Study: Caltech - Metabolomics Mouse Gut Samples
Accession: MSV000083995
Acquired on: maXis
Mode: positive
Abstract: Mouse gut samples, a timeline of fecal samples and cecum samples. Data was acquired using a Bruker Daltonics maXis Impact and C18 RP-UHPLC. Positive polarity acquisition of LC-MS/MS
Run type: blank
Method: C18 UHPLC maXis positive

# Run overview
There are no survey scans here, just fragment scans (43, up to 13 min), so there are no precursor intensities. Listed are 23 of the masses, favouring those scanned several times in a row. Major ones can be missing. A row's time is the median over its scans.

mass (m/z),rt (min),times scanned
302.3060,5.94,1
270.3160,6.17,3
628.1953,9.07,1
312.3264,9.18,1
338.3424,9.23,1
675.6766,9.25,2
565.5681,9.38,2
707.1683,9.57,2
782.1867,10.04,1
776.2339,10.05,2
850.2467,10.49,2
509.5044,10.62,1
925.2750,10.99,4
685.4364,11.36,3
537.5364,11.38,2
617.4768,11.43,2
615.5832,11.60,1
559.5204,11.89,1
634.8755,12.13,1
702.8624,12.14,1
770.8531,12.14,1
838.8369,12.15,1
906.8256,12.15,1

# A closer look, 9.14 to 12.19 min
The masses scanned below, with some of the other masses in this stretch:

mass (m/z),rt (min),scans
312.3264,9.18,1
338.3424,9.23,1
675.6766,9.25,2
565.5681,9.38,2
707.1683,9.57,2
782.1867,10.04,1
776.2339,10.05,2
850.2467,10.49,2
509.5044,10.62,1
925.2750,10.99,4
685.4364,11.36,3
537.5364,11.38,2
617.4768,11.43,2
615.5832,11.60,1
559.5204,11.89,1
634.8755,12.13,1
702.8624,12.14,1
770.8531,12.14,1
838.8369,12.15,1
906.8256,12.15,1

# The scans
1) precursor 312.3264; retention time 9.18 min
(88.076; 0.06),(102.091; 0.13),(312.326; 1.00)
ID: Ion C20H42NO+, likely [M+H]+ of C20H41NO; structure open.
Structure candidates for C20H41NO [M+H]+, most likely first:
0.10 4-hexadecylmorpholine, CCCCCCCCCCCCCCCCN1CCOCC1
0.09 Icosanamide, CCCCCCCCCCCCCCCCCCCC(N)=O
0.81 other

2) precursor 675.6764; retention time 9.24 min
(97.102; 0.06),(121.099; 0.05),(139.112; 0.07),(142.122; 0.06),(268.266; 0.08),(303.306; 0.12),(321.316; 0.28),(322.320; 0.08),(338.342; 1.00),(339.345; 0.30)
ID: Tentatively the lipid FA 22:1 amide (C22H43NO, [2M+H]+). This ion alone may not settle the call.

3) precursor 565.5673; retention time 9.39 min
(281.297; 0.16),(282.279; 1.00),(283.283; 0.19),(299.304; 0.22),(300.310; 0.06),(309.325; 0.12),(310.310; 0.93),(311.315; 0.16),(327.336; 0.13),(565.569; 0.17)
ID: [M+H]+ of C36H72N2O2; probably N-[2-(hexadecanoylamino)ethyl]octadecanamide, CCCCCCCCCCCCCCCCCC(=O)NCCNC(=O)CCCCCCCCCCCCCCC or a near isomer.

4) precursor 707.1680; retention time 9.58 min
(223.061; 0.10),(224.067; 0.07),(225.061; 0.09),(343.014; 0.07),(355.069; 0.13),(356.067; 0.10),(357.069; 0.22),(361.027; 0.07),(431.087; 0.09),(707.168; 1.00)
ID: Likely siloxane background ion.

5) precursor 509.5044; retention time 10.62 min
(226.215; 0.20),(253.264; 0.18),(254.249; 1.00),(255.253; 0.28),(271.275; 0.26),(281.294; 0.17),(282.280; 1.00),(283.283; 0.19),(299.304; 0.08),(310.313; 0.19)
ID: Composition C32H65N2O2+; not identified further. A better scan would help confirm this.

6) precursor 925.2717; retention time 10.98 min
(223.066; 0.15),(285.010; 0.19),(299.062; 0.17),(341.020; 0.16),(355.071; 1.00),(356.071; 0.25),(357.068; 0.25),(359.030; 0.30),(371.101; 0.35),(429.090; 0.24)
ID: Likely siloxane background ion.

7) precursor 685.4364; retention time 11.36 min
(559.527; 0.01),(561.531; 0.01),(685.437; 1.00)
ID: Composition C42H63NaO4P+; not identified further. This ion alone may not settle the call.

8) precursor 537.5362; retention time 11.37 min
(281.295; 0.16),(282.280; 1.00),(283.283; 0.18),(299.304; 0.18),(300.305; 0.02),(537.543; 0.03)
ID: Composition C34H69N2O2+; not identified further. A better scan would help confirm this.

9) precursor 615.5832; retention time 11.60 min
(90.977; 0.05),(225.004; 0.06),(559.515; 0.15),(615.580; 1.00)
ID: Likely inorganic or metal-containing ion. A better scan would help confirm this.

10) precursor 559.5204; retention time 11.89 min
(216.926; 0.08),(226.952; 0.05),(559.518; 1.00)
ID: Likely inorganic or metal-containing ion. A better scan would help confirm this.

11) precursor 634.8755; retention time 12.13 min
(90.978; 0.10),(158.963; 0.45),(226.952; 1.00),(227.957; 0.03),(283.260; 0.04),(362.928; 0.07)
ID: Likely salt cluster ion.

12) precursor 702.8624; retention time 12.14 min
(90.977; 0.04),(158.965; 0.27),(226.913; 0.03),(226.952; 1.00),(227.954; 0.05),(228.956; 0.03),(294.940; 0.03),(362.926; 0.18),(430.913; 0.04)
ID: Likely salt cluster ion. A better scan would help confirm this.

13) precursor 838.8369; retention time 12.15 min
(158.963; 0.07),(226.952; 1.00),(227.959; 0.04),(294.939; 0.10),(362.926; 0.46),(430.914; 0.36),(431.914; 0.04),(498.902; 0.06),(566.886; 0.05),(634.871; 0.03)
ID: Likely salt cluster ion.

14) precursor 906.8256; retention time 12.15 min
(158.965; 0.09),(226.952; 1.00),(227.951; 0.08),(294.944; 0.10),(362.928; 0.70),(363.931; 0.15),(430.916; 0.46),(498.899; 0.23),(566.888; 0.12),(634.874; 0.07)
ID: Likely salt cluster ion.

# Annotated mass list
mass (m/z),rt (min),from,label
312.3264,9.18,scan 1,probably C20H41NO [M+H]+
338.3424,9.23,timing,"probably [M+H]+ of the molecule that gives 675.6766 (tentatively FA 22:1 amide), usually a lab contaminant"
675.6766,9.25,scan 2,"tentatively FA 22:1 amide, C22H43NO [2M+H]+, usually a lab contaminant"
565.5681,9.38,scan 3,"likely N-[2-(hexadecanoylamino)ethyl]octadecanamide or an isomer, C36H72N2O2 [M+H]+, usually a lab contaminant"
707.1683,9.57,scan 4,probably a siloxane background ion
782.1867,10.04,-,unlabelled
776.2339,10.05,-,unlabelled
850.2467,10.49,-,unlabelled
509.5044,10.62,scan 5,probably C32H65N2O2+
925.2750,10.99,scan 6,probably a siloxane background ion
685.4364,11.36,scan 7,probably C42H63NaO4P+
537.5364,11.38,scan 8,probably C34H69N2O2+
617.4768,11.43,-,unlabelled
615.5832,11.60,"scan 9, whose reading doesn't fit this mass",unlabelled
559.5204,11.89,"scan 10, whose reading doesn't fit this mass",unlabelled
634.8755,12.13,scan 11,probably a salt cluster ion
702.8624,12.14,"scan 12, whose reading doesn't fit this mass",unlabelled
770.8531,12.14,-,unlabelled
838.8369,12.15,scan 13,probably a salt cluster ion
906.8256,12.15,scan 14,probably a salt cluster ion

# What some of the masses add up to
- At 9.25 min, 2 masses probably come from one molecule, tentatively FA 22:1 amide (C22H43NO), usually a lab contaminant: 675.6766 [2M+H]+ and 338.3424 [M+H]+.